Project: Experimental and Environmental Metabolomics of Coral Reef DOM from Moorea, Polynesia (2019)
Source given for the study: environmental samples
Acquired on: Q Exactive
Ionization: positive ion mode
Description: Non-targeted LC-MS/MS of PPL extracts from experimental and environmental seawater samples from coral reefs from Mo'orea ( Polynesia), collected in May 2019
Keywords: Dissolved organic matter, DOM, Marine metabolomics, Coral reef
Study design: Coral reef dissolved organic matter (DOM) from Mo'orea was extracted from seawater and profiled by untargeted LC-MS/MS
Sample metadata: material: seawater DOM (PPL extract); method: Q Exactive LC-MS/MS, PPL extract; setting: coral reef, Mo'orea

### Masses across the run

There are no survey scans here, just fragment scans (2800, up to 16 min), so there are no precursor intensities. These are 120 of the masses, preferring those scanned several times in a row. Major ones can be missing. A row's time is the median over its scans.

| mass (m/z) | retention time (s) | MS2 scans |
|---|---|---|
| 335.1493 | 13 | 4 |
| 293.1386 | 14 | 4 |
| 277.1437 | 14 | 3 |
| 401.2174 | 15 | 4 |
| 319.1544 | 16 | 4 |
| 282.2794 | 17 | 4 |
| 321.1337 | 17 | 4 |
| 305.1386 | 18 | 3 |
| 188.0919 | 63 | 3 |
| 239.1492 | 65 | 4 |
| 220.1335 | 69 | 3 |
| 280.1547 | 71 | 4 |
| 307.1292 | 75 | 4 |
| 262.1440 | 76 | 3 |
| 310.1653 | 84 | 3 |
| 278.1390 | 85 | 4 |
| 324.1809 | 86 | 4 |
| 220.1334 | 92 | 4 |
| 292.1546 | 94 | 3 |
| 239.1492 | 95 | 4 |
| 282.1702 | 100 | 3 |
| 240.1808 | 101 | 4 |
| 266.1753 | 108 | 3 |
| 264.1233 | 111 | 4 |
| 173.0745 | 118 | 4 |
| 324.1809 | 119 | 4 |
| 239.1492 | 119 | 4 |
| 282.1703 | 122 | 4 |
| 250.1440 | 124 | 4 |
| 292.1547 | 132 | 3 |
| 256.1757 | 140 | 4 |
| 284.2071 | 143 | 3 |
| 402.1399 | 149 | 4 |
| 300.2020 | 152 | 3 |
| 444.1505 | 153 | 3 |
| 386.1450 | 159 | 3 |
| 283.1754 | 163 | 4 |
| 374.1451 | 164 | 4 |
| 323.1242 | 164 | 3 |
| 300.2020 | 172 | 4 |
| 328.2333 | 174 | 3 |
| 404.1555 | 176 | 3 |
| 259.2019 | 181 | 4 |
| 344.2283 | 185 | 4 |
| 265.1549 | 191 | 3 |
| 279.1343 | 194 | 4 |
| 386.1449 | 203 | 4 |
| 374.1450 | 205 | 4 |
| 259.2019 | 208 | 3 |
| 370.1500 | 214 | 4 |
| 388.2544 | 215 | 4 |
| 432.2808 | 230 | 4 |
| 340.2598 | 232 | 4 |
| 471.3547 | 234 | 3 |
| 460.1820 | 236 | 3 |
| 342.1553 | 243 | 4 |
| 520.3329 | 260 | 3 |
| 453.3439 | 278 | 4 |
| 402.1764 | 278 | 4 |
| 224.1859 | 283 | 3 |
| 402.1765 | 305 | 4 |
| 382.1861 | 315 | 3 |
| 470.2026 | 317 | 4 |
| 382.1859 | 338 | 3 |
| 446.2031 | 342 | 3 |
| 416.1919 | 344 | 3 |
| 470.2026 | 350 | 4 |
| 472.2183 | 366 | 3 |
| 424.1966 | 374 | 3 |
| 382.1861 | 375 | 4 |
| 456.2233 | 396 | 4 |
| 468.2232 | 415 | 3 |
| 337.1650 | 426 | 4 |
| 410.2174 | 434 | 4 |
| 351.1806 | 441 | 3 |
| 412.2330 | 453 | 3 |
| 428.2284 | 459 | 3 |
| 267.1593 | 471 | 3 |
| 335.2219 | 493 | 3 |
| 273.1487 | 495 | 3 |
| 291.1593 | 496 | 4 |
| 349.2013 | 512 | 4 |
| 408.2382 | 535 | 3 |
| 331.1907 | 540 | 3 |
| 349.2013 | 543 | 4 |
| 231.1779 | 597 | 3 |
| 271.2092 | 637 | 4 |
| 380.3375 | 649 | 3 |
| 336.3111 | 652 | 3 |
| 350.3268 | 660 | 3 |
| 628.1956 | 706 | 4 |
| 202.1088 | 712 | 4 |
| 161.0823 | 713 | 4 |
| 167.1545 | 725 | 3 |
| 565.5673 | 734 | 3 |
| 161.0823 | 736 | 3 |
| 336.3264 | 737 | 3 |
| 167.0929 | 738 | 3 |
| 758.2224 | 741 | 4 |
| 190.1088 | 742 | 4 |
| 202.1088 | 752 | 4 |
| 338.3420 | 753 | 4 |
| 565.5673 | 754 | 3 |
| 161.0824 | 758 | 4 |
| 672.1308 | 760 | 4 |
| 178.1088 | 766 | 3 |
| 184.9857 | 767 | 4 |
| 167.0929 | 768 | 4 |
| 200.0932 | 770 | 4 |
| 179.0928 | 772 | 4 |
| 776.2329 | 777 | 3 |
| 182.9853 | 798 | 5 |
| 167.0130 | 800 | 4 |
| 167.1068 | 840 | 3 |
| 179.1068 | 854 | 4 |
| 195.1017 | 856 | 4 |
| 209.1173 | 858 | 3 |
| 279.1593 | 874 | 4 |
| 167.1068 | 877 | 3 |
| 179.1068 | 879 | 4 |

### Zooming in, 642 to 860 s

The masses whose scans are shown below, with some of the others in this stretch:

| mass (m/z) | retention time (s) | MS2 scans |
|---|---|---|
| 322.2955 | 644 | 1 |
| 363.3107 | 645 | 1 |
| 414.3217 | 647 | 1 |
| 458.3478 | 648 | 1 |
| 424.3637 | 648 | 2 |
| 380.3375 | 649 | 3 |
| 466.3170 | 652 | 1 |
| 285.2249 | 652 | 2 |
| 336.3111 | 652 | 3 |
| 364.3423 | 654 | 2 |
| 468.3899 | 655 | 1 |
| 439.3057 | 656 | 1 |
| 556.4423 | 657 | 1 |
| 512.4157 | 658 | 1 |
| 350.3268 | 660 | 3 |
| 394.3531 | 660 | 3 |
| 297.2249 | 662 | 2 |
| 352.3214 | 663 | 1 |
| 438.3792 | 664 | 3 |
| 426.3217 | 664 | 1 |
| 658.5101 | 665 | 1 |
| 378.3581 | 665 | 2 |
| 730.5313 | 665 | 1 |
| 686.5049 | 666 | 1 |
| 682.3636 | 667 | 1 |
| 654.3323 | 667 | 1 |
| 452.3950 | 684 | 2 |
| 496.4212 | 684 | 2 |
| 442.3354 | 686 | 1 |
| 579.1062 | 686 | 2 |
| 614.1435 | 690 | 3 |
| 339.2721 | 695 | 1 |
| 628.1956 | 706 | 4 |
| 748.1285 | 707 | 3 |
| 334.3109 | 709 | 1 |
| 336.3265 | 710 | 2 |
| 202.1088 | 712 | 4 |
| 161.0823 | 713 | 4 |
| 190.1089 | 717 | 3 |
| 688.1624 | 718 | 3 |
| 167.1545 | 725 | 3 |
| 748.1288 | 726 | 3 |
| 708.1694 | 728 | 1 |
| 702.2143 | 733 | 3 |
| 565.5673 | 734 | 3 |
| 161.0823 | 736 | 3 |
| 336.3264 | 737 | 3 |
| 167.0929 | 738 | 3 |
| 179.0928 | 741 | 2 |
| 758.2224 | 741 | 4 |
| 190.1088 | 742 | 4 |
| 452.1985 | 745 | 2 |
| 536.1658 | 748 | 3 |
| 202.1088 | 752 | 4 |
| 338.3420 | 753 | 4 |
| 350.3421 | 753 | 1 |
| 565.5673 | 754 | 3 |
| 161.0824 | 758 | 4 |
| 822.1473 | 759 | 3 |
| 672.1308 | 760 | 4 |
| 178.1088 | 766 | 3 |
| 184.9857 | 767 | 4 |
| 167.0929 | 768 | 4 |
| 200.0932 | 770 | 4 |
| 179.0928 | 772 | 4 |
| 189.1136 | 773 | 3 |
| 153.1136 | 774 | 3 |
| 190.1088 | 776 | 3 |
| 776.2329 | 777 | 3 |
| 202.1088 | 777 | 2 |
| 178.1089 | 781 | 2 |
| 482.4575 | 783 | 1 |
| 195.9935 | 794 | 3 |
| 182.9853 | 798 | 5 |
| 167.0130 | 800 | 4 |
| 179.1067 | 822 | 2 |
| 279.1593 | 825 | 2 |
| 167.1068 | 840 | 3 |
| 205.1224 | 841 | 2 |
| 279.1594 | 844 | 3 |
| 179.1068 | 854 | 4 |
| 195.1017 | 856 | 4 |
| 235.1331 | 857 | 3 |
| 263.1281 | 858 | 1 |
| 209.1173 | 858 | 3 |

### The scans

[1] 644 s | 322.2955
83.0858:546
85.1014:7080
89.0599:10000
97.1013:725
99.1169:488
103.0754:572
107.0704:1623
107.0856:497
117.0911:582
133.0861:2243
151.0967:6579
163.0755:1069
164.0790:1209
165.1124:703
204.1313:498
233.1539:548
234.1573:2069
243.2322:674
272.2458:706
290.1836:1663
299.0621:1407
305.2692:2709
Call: Tentatively 2-[2-(2-undecoxyethoxy)ethoxy]ethanol, CCCCCCCCCCCOCCOCCOCCO or a related isomer (C17H36O4, [M+NH4]+). Likely class: Organooxygen compounds.
Candidates for C17H36O4 [M+NH4]+, with the chance of each:
- 2-[2-(2-undecoxyethoxy)ethoxy]ethanol, CCCCCCCCCCCOCCOCCOCCO (0.22)
- 2-[2-[2-(4-methyldecoxy)ethoxy]ethoxy]ethanol, CCCCCCC(C)CCCOCCOCCOCCO (0.04)
- something else (0.74)
Peak assignments:
- m/z 305.2692 C17H37O4+ (NH3 lost)
- m/z 243.2322 C15H31O2+
- m/z 165.1124 C7H17O4+ (C10H23N lost)
- m/z 151.0967 C6H15O4+ (C11H25N lost)
- m/z 117.0911 C6H13O2+
- m/z 107.0856 C8H11+
- m/z 107.0704 C4H11O3+
- m/z 103.0754 C5H11O2+
- m/z 99.1169 C7H15+
- m/z 97.1013 C7H13+
- m/z 85.1014 C6H13+
- m/z 83.0858 C6H11+

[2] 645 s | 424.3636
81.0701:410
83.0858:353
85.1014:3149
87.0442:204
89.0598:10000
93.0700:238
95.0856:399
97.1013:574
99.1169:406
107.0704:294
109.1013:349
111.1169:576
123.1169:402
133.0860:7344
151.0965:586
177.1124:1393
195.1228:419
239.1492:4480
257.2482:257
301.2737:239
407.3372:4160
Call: [M+NH4]+ of C22H46O6; probably Laureth-5, CCCCCCCCCCCCOCCOCCOCCOCCOCCO or a near isomer. Likely class: Organooxygen compounds.
Peak assignments:
- m/z 407.3372 C22H47O6+ (NH3 lost)
- m/z 239.1492 C10H23O6+ (C12H27N lost)
- m/z 195.1228 C8H19O5+
- m/z 151.0965 C6H15O4+
- m/z 123.1169 C9H15+
- m/z 111.1169 C8H15+
- m/z 99.1169 C7H15+
- m/z 97.1013 C7H13+
- m/z 85.1014 C6H13+
- m/z 81.0701 C6H9+

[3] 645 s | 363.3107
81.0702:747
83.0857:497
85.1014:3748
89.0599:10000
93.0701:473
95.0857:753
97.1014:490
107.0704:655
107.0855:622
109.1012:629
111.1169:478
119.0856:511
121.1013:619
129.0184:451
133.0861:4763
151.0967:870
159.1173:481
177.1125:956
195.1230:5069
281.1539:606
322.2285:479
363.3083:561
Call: Tentatively 3,6,9,12-Tetraoxatetracosan-1-ol, CCCCCCCCCCCCOCCOCCOCCOCCO or a related isomer (C20H42O5, [M+H]+). Likely class: Organooxygen compounds.
Candidates for C20H42O5 [M+H]+, with the chance of each:
- 3,6,9,12-Tetraoxatetracosan-1-ol, CCCCCCCCCCCCOCCOCCOCCOCCO (0.30)
- 2-[2-[2-[2-(3-methylundecoxy)ethoxy]ethoxy]ethoxy]ethanol, CCCCCCCCC(C)CCOCCOCCOCCOCCO (0.03)
- something else (0.67)
Peak assignments:
- m/z 363.3083 C20H43O5+ (precursor)
- m/z 195.1230 C8H19O5+ (C12H24 lost)
- m/z 159.1173 C12H15+
- m/z 151.0967 C6H15O4+
- m/z 121.1013 C9H13+
- m/z 119.0856 C9H11+
- m/z 111.1169 C8H15+
- m/z 109.1012 C8H13+
- m/z 107.0855 C8H11+
- m/z 107.0704 C4H11O3+
- m/z 97.1014 C7H13+
- m/z 95.0857 C7H11+
- m/z 93.0701 C7H9+
- m/z 85.1014 C6H13+
- m/z 83.0857 C6H11+
- m/z 81.0702 C6H9+

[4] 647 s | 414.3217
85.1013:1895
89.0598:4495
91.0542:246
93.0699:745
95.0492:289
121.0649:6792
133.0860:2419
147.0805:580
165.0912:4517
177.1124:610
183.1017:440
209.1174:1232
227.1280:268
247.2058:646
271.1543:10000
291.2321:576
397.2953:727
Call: Ion C23H44NO5+, likely [M+NH4]+ of C23H40O5; structure open.
Peak assignments:
- m/z 397.2953 C23H41O5+ (NH3 lost)
- m/z 271.1543 C14H23O5+ (C9H21N lost)
- m/z 209.1174 C12H17O3+
- m/z 183.1017 C10H15O3+
- m/z 165.0912 C10H13O2+
- m/z 147.0805 C10H11O+
- m/z 121.0649 C8H9O+
- m/z 93.0699 C7H9+
- m/z 85.1013 C6H13+

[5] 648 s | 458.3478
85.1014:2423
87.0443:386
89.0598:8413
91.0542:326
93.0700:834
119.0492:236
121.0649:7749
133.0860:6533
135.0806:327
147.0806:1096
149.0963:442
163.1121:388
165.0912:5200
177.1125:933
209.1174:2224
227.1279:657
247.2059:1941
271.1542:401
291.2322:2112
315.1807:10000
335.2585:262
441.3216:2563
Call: Ion C25H48NO6+, likely [M+NH4]+ of C25H44O6; structure open. Likely class: Benzene and substituted derivatives.
Candidates for C25H44O6 [M+NH4]+, with the chance of each:
- CCCCCCC(C)(C)c1ccc(OCCOCCOCCOCCOCCO)cc1 (0.28)
- CCCCCCCCCc1ccc(OCCOCCOCCOCCOCCO)cc1 (0.14)
- something else (0.58)
Peak assignments:
- m/z 441.3216 C25H45O6+ (NH3 lost)
- m/z 315.1807 C16H27O6+ (C9H21N lost)
- m/z 271.1542 C14H23O5+ (C11H25NO lost)
- m/z 247.2059 C17H27O+
- m/z 227.1279 C12H19O4+
- m/z 209.1174 C12H17O3+
- m/z 165.0912 C10H13O2+
- m/z 149.0963 C10H13O+
- m/z 147.0806 C10H11O+
- m/z 121.0649 C8H9O+
- m/z 93.0700 C7H9+
- m/z 85.1014 C6H13+

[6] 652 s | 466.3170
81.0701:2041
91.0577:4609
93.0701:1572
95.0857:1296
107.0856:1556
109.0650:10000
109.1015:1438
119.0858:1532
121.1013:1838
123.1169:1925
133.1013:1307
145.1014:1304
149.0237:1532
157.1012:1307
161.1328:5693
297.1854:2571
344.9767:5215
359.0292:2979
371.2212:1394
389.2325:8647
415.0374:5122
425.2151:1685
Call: Ion C26H44NO6+, likely [M+NH4]+ of C26H40O6; structure open.
Peak assignments:
- m/z 389.2325 C23H33O5+
- m/z 371.2212 C23H31O4+
- m/z 161.1328 C12H17+
- m/z 157.1012 C12H13+
- m/z 149.0237 C8H5O3+
- m/z 145.1014 C11H13+
- m/z 133.1013 C10H13+
- m/z 123.1169 C9H15+
- m/z 121.1013 C9H13+
- m/z 119.0858 C9H11+
- m/z 109.1015 C8H13+
- m/z 109.0650 C7H9O+
- m/z 107.0856 C8H11+
- m/z 95.0857 C7H11+
- m/z 93.0701 C7H9+
- m/z 81.0701 C6H9+

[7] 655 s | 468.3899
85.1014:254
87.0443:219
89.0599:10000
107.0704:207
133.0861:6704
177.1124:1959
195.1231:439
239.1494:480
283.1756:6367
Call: Ion C24H54NO7+, likely [M+NH4]+ of C24H50O7; structure open. Likely class: Organooxygen compounds.
Candidates for C24H50O7 [M+NH4]+, with the chance of each:
- Hexaethylene glycol monododecyl ether, CCCCCCCCCCCCOCCOCCOCCOCCOCCOCCO (0.38)
- CCCCCCCCCCC(C)OCCOCCOCCOCCOCCOCCO (in silico) (0.05)
- something else (0.57)
Peak assignments:
- m/z 283.1756 C12H27O7+ (C12H27N lost)
- m/z 239.1494 C10H23O6+
- m/z 195.1231 C8H19O5+

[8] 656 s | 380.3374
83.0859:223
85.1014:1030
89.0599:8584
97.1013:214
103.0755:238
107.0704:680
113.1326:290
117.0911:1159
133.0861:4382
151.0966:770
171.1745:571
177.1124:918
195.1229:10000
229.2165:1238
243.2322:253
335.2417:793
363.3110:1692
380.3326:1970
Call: Comes out with scan 3, and the two masses fit one molecule, C20H42O5, as [M+H]+ there and [M+NH4]+ here. [M+NH4]+ of C20H42O5; probably 3,6,9,12-Tetraoxatetracosan-1-ol, CCCCCCCCCCCCOCCOCCOCCOCCO or a near isomer. Likely class: Organooxygen compounds.
Peak assignments:
- m/z 363.3110 C20H43O5+ (NH3 lost)
- m/z 195.1229 C8H19O5+ (C12H27N lost)
- m/z 171.1745 C11H23O+
- m/z 151.0966 C6H15O4+
- m/z 117.0911 C6H13O2+
- m/z 107.0704 C4H11O3+
- m/z 85.1014 C6H13+

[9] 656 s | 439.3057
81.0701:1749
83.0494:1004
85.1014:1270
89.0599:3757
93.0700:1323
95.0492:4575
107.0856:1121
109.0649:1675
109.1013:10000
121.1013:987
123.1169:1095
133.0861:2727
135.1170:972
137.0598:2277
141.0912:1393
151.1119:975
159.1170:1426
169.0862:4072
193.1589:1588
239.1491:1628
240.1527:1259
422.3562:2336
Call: Ion C25H43O6+, likely [M+H]+ of C25H42O6; structure open.
Peak assignments:
- m/z 239.1491 C10H23O6+
- m/z 193.1589 C13H21O+
- m/z 169.0862 C9H13O3+
- m/z 159.1170 C12H15+
- m/z 151.1119 C10H15O+
- m/z 141.0912 C8H13O2+
- m/z 137.0598 C8H9O2+
- m/z 135.1170 C10H15+
- m/z 123.1169 C9H15+
- m/z 121.1013 C9H13+
- m/z 109.1013 C8H13+
- m/z 109.0649 C7H9O+
- m/z 107.0856 C8H11+
- m/z 95.0492 C6H7O+
- m/z 93.0700 C7H9+
- m/z 85.1014 C6H13+
- m/z 83.0494 C5H7O+
- m/z 81.0701 C6H9+

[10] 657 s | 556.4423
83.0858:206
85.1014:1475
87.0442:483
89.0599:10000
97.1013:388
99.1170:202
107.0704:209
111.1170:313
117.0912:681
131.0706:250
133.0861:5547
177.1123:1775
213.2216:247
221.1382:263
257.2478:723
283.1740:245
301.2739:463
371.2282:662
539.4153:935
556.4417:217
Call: Tentatively Octaethylene glycol monododecyl ether, CCCCCCCCCCCCOCCOCCOCCOCCOCCOCCOCCOCCO or a related isomer (C28H58O9, [M+NH4]+). Likely class: Organooxygen compounds.
Peak assignments:
- m/z 556.4417 C28H62NO9+ (precursor)
- m/z 539.4153 C28H59O9+ (NH3 lost)
- m/z 371.2282 C16H35O9+ (C12H27N lost)
- m/z 301.2739 C18H37O3+
- m/z 257.2478 C16H33O2+
- m/z 177.1123 C8H17O4+
- m/z 133.0861 C6H13O3+
- m/z 117.0912 C6H13O2+
- m/z 89.0599 C4H9O2+
- m/z 87.0442 C4H7O2+
- m/z 85.1014 C6H13+

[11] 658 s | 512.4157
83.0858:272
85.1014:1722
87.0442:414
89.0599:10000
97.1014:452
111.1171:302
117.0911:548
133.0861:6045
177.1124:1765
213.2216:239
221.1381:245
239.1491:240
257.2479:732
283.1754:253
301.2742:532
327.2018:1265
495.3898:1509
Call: [M+NH4]+ of C26H54O8; probably Dodecylheptaglycol, CCCCCCCCCCCCOCCOCCOCCOCCOCCOCCOCCO or a near isomer. Likely class: Organooxygen compounds.
Peak assignments:
- m/z 495.3898 C26H55O8+ (NH3 lost)
- m/z 327.2018 C14H31O8+ (C12H27N lost)
- m/z 257.2479 C16H33O2+
- m/z 177.1124 C8H17O4+
- m/z 133.0861 C6H13O3+
- m/z 117.0911 C6H13O2+
- m/z 97.1014 C7H13+
- m/z 89.0599 C4H9O2+
- m/z 87.0442 C4H7O2+
- m/z 85.1014 C6H13+

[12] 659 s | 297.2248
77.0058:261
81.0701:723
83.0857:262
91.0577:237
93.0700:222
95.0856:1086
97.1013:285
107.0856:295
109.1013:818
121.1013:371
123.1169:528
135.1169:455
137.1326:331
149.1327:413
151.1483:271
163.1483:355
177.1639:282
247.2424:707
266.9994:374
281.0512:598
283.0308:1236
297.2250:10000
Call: By mass alone: 163.1483 C12H19+, 151.1483 C11H19+, 149.1327 C11H17+, 137.1326 C10H17+, 135.1169 C10H15+, 123.1169 C9H15+, 121.1013 C9H13+, 109.1013 C8H13+, 107.0856 C8H11+, 97.1013 C7H13+, 95.0856 C7H11+, 93.0700 C7H9+, 83.0857 C6H11+, 81.0701 C6H9+. Formula: undetermined. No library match.

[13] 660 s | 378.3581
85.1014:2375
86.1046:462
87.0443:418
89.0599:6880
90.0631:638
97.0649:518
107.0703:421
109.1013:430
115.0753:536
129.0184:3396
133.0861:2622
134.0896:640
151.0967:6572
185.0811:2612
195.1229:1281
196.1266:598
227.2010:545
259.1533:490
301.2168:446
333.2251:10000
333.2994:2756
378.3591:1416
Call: Ion formula probably C21H48NO4+.
Peak assignments:
- m/z 378.3591 C21H48NO4+ (precursor)
- m/z 333.2994 C19H41O4+ (C2H7N lost)
- m/z 151.0967 C6H15O4+
- m/z 115.0753 C6H11O2+
- m/z 109.1013 C8H13+
- m/z 107.0703 C4H11O3+
- m/z 97.0649 C6H9O+
- m/z 87.0443 C4H7O2+
- m/z 85.1014 C6H13+

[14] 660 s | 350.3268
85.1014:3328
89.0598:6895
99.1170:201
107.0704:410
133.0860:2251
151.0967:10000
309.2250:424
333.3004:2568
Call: Tentatively 2-[2-(2-tridecoxyethoxy)ethoxy]ethanol, CCCCCCCCCCCCCOCCOCCOCCO or a related isomer (C19H40O4, [M+NH4]+). Likely class: Organooxygen compounds.
Peak assignments:
- m/z 333.3004 C19H41O4+ (NH3 lost)
- m/z 151.0967 C6H15O4+ (C13H29N lost)
- m/z 107.0704 C4H11O3+
- m/z 85.1014 C6H13+

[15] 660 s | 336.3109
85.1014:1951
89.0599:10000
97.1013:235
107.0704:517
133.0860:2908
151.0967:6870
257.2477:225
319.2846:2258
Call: [M+NH4]+ of C18H38O4; probably Triethylene Glycol Monododecyl Ether, CCCCCCCCCCCCOCCOCCOCCO or a near isomer. Likely class: Organooxygen compounds.
Peak assignments:
- m/z 319.2846 C18H39O4+ (NH3 lost)
- m/z 151.0967 C6H15O4+ (C12H27N lost)
- m/z 107.0704 C4H11O3+
- m/z 85.1014 C6H13+

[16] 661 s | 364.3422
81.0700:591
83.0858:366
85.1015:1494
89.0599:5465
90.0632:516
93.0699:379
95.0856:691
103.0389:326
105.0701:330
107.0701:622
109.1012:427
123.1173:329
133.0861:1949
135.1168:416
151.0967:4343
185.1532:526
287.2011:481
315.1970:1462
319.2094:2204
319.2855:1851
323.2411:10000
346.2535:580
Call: Ion formula probably C20H46NO4+.
Candidates for C20H42O4 [M+NH4]+, with the chance of each:
- 2-[2-(2-tetradecoxyethoxy)ethoxy]ethanol, CCCCCCCCCCCCCCOCCOCCOCCO (0.12)
- something else (0.88)
Peak assignments:
- m/z 319.2855 C18H39O4+ (C2H7N lost)
- m/z 185.1532 C11H21O2+
- m/z 151.0967 C6H15O4+
- m/z 135.1168 C10H15+
- m/z 109.1012 C8H13+
- m/z 107.0701 C4H11O3+
- m/z 95.0856 C7H11+
- m/z 85.1015 C6H13+
- m/z 81.0700 C6H9+

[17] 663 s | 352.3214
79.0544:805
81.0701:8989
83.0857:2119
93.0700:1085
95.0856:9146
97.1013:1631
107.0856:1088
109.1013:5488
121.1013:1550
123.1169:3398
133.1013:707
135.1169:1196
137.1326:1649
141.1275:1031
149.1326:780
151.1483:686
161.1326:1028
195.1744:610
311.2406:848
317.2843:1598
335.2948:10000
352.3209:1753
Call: A weak lead: FA 22:3, C22H38O2, [M+NH4]+.
Peak assignments:
- m/z 352.3209 C22H42NO2+ (precursor)
- m/z 335.2948 C22H39O2+ (NH3 lost)
- m/z 317.2843 C22H37O+ (H2O + NH3 lost)
- m/z 195.1744 C13H23O+ (C9H19NO lost)
- m/z 161.1326 C12H17+
- m/z 151.1483 C11H19+
- m/z 149.1326 C11H17+
- m/z 141.1275 C9H17O+
- m/z 137.1326 C10H17+
- m/z 135.1169 C10H15+
- m/z 133.1013 C10H13+
- m/z 123.1169 C9H15+
- m/z 121.1013 C9H13+
- m/z 109.1013 C8H13+
- m/z 107.0856 C8H11+
- m/z 97.1013 C7H13+
- m/z 95.0856 C7H11+
- m/z 93.0700 C7H9+
- m/z 83.0857 C6H11+
- m/z 81.0701 C6H9+
- m/z 79.0544 C6H7+

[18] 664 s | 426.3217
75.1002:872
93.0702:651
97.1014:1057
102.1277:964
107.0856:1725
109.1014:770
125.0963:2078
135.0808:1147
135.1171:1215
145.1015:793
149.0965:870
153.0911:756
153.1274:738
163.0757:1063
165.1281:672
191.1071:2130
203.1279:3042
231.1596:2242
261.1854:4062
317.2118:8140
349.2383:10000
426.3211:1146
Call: Ion formula probably C24H44NO5+.
Peak assignments:
- m/z 426.3211 C24H44NO5+ (precursor)
- m/z 349.2383 C21H33O4+
- m/z 231.1596 C12H23O4+ (C12H21NO lost)
- m/z 203.1279 C10H19O4+
- m/z 191.1071 C12H15O2+
- m/z 165.1281 C11H17O+
- m/z 163.0757 C10H11O2+
- m/z 153.1274 C10H17O+
- m/z 153.0911 C9H13O2+
- m/z 149.0965 C10H13O+
- m/z 145.1015 C11H13+
- m/z 135.1171 C10H15+
- m/z 135.0808 C9H11O+
- m/z 125.0963 C8H13O+
- m/z 109.1014 C8H13+
- m/z 107.0856 C8H11+
- m/z 97.1014 C7H13+
- m/z 93.0702 C7H9+

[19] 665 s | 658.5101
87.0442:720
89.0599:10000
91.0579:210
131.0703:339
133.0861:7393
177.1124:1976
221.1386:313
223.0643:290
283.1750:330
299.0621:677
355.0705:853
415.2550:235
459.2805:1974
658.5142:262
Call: Ion C33H72NO11+, likely [M+NH4]+ of C33H68O11; structure open. Likely class: Organooxygen compounds.
Candidates for C33H68O11 [M+NH4]+, with the chance of each:
- C13-Alcohol-10-ethoxylate, CCCCCCCCCCCCCOCCOCCOCCOCCOCCOCCOCCOCCOCCOCCO (0.23)
- CCCCCCCCCCCC(C)OCCOCCOCCOCCOCCOCCOCCOCCOCCOCCO (0.20)
- CC(C)CCCCCCCCCCOCCOCCOCCOCCOCCOCCOCCOCCOCCOCCO (0.05)
- something else (0.52)
Peak assignments:
- m/z 658.5142 C33H72NO11+ (precursor)
- m/z 459.2805 C20H43O11+ (C13H29N lost)
- m/z 177.1124 C8H17O4+
- m/z 133.0861 C6H13O3+
- m/z 89.0599 C4H9O2+
- m/z 87.0442 C4H7O2+

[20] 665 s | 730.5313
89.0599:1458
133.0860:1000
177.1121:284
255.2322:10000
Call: [M+NH4]+ of C36H72O13; probably CCCCCCCCCCCCCC(=O)OCCOCCOCCOCCOCCOCCOCCOCCOCCOCCOCCO or a near isomer. Likely class: Fatty Acyls.
Peak assignments:
- m/z 255.2322 C16H31O2+
- m/z 133.0860 C6H13O3+
- m/z 89.0599 C4H9O2+

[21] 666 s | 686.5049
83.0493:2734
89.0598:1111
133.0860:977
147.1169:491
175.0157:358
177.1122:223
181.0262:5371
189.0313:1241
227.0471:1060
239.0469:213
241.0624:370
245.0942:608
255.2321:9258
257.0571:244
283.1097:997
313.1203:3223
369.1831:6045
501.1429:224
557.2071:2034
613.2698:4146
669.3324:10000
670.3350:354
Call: Ion C34H72NO12+, likely [M+NH4]+ of C34H68O12; structure open.

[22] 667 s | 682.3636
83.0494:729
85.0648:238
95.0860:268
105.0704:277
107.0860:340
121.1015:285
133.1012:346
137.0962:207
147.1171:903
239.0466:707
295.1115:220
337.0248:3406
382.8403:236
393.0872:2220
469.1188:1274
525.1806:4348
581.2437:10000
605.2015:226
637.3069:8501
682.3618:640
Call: Neutral losses: C2H7N to 637.3069. By mass alone: 147.1171 C11H15+, 83.0494 C5H7O+. Formula: undetermined. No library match.

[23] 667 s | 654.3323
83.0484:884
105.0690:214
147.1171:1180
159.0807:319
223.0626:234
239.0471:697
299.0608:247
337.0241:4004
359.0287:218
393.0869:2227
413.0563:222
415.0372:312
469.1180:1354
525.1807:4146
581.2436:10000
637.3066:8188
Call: [M+NH4]+ of C33H50O8P2; best candidate, uncertain: CC(C)(C)c1ccc(OP2(=O)OCC3(CO2)COP(=O)(Oc2ccc(C(C)(C)C)cc2C(C)(C)C)OC3)c(C(C)(C)C)c1. Likely class: Organic phosphoric acids and derivatives.
Candidates for C33H50O8P2 [M+NH4]+, with the chance of each:
- CC(C)(C)c1ccc(OP2(=O)OCC3(CO2)COP(=O)(Oc2ccc(C(C)(C)C)cc2C(C)(C)C)OC3)c(C(C)(C)C)c1 (0.66)
- something else (0.34)
Peak assignments:
- m/z 637.3066 C33H51O8P2+ (NH3 lost)
- m/z 581.2436 C29H43O8P2+ (C4H11N lost)
- m/z 525.1807 C25H35O8P2+ (C8H19N lost)
- m/z 469.1180 C21H27O8P2+ (C12H27N lost)
- m/z 393.0869 C15H23O8P2+
- m/z 337.0241 C11H15O8P2+
- m/z 239.0471 C11H12O4P+
- m/z 147.1171 C11H15+
- m/z 83.0484 C5H7O+

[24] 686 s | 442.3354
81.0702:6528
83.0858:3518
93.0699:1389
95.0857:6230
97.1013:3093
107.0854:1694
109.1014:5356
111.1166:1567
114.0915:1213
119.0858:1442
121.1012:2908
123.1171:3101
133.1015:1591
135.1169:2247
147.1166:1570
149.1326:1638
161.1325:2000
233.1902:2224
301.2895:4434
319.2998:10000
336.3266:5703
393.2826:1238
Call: Best formula C25H47NO3S as [M+H]+; not identified further.
Peak assignments:
- m/z 393.2826 C24H41O2S+
- m/z 336.3266 C22H42NO+ (C3H6O2S lost)
- m/z 319.2998 C22H39O+ (C3H9NO2S lost)
- m/z 301.2895 C22H37+
- m/z 233.1902 C16H25O+
- m/z 161.1325 C12H17+
- m/z 149.1326 C11H17+
- m/z 147.1166 C11H15+
- m/z 135.1169 C10H15+
- m/z 133.1015 C10H13+
- m/z 123.1171 C9H15+
- m/z 121.1012 C9H13+
- m/z 119.0858 C9H11+
- m/z 114.0915 C6H12NO+
- m/z 111.1166 C8H15+
- m/z 109.1014 C8H13+
- m/z 107.0854 C8H11+
- m/z 97.1013 C7H13+
- m/z 95.0857 C7H11+
- m/z 93.0699 C7H9+
- m/z 83.0858 C6H11+
- m/z 81.0702 C6H9+

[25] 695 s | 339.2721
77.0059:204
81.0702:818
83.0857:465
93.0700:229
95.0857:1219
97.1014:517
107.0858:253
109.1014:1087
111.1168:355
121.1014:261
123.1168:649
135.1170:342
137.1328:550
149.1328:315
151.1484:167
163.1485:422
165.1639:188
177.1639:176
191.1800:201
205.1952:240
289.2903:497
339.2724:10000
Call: Formula only (level 4): ion C21H39OS+; adduct uncertain.
Peak assignments:
- m/z 339.2724 C21H39OS+ (precursor)
- m/z 289.2903 C21H37+ (H2OS lost)
- m/z 205.1952 C15H25+ (C6H14OS lost)
- m/z 191.1800 C14H23+ (C7H16OS lost)
- m/z 177.1639 C13H21+ (C8H18OS lost)
- m/z 165.1639 C12H21+ (C9H18OS lost)
- m/z 163.1485 C12H19+ (C9H20OS lost)
- m/z 151.1484 C11H19+ (C10H20OS lost)
- m/z 149.1328 C11H17+ (C10H22OS lost)
- m/z 137.1328 C10H17+
- m/z 135.1170 C10H15+
- m/z 123.1168 C9H15+
- m/z 121.1014 C9H13+
- m/z 111.1168 C8H15+
- m/z 109.1014 C8H13+
- m/z 107.0858 C8H11+
- m/z 97.1014 C7H13+
- m/z 95.0857 C7H11+
- m/z 93.0700 C7H9+
- m/z 83.0857 C6H11+
- m/z 81.0702 C6H9+
- m/z 77.0059 C2H5OS+

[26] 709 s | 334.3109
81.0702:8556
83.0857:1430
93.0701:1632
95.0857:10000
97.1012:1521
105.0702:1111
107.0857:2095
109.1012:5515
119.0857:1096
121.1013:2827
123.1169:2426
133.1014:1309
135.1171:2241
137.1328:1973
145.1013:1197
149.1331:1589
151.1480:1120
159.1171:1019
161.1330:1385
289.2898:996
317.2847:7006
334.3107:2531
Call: Composition C22H40NO+; not identified further.
Peak assignments:
- m/z 334.3107 C22H40NO+ (precursor)
- m/z 317.2847 C22H37O+ (NH3 lost)
- m/z 289.2898 C21H37+ (CH3NO lost)
- m/z 161.1330 C12H17+ (C10H23NO lost)
- m/z 159.1171 C12H15+
- m/z 151.1480 C11H19+ (C11H21NO lost)
- m/z 149.1331 C11H17+ (C11H23NO lost)
- m/z 145.1013 C11H13+
- m/z 137.1328 C10H17+ (C12H23NO lost)
- m/z 135.1171 C10H15+ (C12H25NO lost)
- m/z 133.1014 C10H13+
- m/z 123.1169 C9H15+
- m/z 121.1013 C9H13+
- m/z 119.0857 C9H11+
- m/z 109.1012 C8H13+
- m/z 107.0857 C8H11+
- m/z 105.0702 C8H9+
- m/z 97.1012 C7H13+
- m/z 95.0857 C7H11+
- m/z 93.0701 C7H9+
- m/z 83.0857 C6H11+
- m/z 81.0702 C6H9+

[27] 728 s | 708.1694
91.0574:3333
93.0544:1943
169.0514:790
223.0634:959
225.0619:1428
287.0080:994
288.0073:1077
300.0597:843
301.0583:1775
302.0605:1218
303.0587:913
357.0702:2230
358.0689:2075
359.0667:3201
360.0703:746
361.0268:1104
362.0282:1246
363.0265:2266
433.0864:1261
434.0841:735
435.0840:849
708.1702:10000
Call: By mass alone: 169.0514 C9H5N4+, 93.0544 C3H9O3+. Formula: undetermined. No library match.

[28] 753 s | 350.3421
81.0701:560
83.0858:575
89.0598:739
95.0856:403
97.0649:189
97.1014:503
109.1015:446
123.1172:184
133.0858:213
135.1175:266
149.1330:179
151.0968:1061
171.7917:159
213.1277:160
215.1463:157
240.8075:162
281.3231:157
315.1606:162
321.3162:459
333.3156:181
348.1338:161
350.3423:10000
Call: Composition C23H44NO+; not identified further.
Peak assignments:
- m/z 350.3423 C23H44NO+ (precursor)
- m/z 333.3156 C23H41O+ (NH3 lost)
- m/z 321.3162 C22H41O+ (CH3N lost)
- m/z 149.1330 C11H17+
- m/z 135.1175 C10H15+
- m/z 123.1172 C9H15+
- m/z 109.1015 C8H13+
- m/z 97.1014 C7H13+
- m/z 97.0649 C6H9O+
- m/z 95.0856 C7H11+
- m/z 83.0858 C6H11+
- m/z 81.0701 C6H9+

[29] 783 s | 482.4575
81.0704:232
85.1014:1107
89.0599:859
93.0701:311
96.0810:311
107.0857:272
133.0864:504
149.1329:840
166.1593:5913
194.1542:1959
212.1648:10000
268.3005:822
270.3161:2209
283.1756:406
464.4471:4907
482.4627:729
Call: Ion C30H60NO3+, likely [M+H]+ of C30H59NO3; structure open. Likely class: Fatty Acyls.
Peak assignments:
- m/z 482.4627 C30H60NO3+ (precursor)
- m/z 464.4471 C30H58NO2+ (H2O lost)
- m/z 270.3161 C18H40N+
- m/z 268.3005 C18H38N+
- m/z 212.1648 C12H22NO2+
- m/z 194.1542 C12H20NO+
- m/z 166.1593 C11H20N+
- m/z 149.1329 C11H17+
- m/z 85.1014 C6H13+

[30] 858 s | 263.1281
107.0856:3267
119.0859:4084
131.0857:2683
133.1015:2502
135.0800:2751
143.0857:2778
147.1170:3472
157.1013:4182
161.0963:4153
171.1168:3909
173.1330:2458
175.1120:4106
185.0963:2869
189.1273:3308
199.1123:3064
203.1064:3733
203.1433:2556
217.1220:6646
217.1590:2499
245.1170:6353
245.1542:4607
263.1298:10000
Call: Neutral losses: H2O to 245.1170, CH2O2 to 217.1220, C2H4O2 to 203.1064, C2H2O3 to 189.1273. By mass alone: 173.1330 C13H17+, 171.1168 C13H15+, 157.1013 C12H13+, 147.1170 C11H15+, 143.0857 C11H11+, 133.1015 C10H13+, 131.0857 C10H11+, 119.0859 C9H11+, 107.0856 C8H11+. Formula: undetermined. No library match.

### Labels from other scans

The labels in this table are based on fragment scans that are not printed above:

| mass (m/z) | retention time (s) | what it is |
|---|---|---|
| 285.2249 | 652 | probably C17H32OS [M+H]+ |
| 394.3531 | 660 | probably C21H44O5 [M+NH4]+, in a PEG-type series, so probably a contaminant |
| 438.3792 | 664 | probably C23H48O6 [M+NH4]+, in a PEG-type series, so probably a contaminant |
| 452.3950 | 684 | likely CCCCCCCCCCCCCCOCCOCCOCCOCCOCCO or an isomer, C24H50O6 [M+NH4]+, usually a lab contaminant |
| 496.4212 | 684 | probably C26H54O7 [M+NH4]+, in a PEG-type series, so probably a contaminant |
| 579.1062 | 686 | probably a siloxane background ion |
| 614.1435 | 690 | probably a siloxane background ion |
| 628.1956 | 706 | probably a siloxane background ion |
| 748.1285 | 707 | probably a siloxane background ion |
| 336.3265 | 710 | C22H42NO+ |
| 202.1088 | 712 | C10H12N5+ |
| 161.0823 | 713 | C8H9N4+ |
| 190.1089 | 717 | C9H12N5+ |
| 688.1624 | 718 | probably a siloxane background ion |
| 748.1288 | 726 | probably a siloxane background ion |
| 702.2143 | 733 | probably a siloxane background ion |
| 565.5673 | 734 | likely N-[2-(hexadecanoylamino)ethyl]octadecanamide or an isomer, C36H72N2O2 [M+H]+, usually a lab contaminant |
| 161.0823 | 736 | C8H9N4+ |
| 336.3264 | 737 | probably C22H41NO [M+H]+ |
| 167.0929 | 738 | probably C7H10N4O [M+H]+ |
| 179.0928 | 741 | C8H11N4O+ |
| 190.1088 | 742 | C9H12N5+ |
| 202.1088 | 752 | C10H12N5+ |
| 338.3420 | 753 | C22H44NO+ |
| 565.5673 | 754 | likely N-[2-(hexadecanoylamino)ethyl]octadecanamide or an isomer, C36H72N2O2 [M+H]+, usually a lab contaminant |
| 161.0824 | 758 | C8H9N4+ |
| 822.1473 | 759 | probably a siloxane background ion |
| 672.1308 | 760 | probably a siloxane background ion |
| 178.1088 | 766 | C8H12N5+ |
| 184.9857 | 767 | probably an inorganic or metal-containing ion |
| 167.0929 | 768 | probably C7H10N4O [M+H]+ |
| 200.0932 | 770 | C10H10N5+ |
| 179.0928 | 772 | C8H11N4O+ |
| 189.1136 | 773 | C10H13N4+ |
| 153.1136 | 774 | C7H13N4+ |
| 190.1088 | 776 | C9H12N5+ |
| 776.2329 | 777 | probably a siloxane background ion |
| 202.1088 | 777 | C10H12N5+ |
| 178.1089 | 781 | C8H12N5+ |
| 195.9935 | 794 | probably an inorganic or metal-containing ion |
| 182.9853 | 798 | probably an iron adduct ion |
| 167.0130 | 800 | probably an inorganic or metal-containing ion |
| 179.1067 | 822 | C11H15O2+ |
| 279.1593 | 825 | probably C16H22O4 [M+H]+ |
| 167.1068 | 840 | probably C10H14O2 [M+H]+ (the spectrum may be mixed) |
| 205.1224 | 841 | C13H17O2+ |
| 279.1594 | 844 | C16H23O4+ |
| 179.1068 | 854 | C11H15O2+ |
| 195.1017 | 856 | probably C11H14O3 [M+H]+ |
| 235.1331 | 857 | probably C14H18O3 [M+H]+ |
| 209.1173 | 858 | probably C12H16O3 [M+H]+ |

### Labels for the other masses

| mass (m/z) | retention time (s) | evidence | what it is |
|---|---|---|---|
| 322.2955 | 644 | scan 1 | tentatively 2-[2-(2-undecoxyethoxy)ethoxy]ethanol or an isomer, C17H36O4 [M+NH4]+, usually a lab contaminant |
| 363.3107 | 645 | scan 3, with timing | probably [M+H]+ of the molecule that gives 380.3375 (likely 3,6,9,12-Tetraoxatetracosan-1-ol or an isomer), usually a lab contaminant |
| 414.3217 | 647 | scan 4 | probably C23H40O5 [M+NH4]+ |
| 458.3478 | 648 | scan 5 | probably C25H44O6 [M+NH4]+ |
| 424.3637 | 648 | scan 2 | likely Laureth-5 or an isomer, C22H46O6 [M+NH4]+, usually a lab contaminant |
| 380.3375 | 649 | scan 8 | likely 3,6,9,12-Tetraoxatetracosan-1-ol or an isomer, C20H42O5 [M+NH4]+, usually a lab contaminant |
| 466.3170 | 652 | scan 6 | probably C26H40O6 [M+NH4]+ |
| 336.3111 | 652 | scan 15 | likely Triethylene Glycol Monododecyl Ether or an isomer, C18H38O4 [M+NH4]+, usually a lab contaminant |
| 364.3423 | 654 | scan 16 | tentatively C20H46NO4+, in a PEG-type series, so probably a contaminant |
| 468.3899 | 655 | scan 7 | probably C24H50O7 [M+NH4]+, in a PEG-type series, so probably a contaminant |
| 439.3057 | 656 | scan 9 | probably C25H42O6 [M+H]+ |
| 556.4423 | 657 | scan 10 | tentatively Octaethylene glycol monododecyl ether or an isomer, C28H58O9 [M+NH4]+, usually a lab contaminant |
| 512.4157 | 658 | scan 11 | likely Dodecylheptaglycol or an isomer, C26H54O8 [M+NH4]+, usually a lab contaminant |
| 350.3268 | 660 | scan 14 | tentatively 2-[2-(2-tridecoxyethoxy)ethoxy]ethanol or an isomer, C19H40O4 [M+NH4]+, usually a lab contaminant |
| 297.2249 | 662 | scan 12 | unlabelled |
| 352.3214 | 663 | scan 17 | tentatively FA 22:3, C22H38O2 [M+NH4]+ |
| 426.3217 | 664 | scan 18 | tentatively C24H44NO5+ |
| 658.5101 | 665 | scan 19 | probably C33H68O11 [M+NH4]+ |
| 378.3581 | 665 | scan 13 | tentatively C21H48NO4+ |
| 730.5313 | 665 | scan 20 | likely CCCCCCCCCCCCCC(=O)OCCOCCOCCOCCOCCOCCOCCOCCOCCOCCOCCO or an isomer, C36H72O13 [M+NH4]+, usually a lab contaminant |
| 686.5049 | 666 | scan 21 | probably C34H68O12 [M+NH4]+ |
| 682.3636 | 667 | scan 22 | unlabelled |
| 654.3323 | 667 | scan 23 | tentatively CC(C)(C)c1ccc(OP2(=O)OCC3(CO2)COP(=O)(Oc2ccc(C(C)(C)C)cc2C(C)(C)C)OC3)c(C(C)(C)C)c1, C33H50O8P2 [M+NH4]+, usually a lab contaminant |
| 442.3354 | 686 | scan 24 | probably C25H47NO3S [M+H]+ |
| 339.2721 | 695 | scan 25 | C21H39OS+ |
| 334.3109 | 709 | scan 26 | C22H40NO+ |
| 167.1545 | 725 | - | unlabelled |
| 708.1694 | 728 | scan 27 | unlabelled |
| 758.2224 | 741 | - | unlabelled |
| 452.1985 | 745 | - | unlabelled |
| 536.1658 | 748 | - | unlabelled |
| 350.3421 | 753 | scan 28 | C23H44NO+ |
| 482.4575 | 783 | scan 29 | probably C30H59NO3 [M+H]+ |
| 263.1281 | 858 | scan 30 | unlabelled |

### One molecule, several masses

- At 649 s, 2 masses probably come from one molecule, likely 3,6,9,12-Tetraoxatetracosan-1-ol or an isomer (C20H42O5), usually a lab contaminant: 380.3375 [M+NH4]+ and 363.3107 [M+H]+.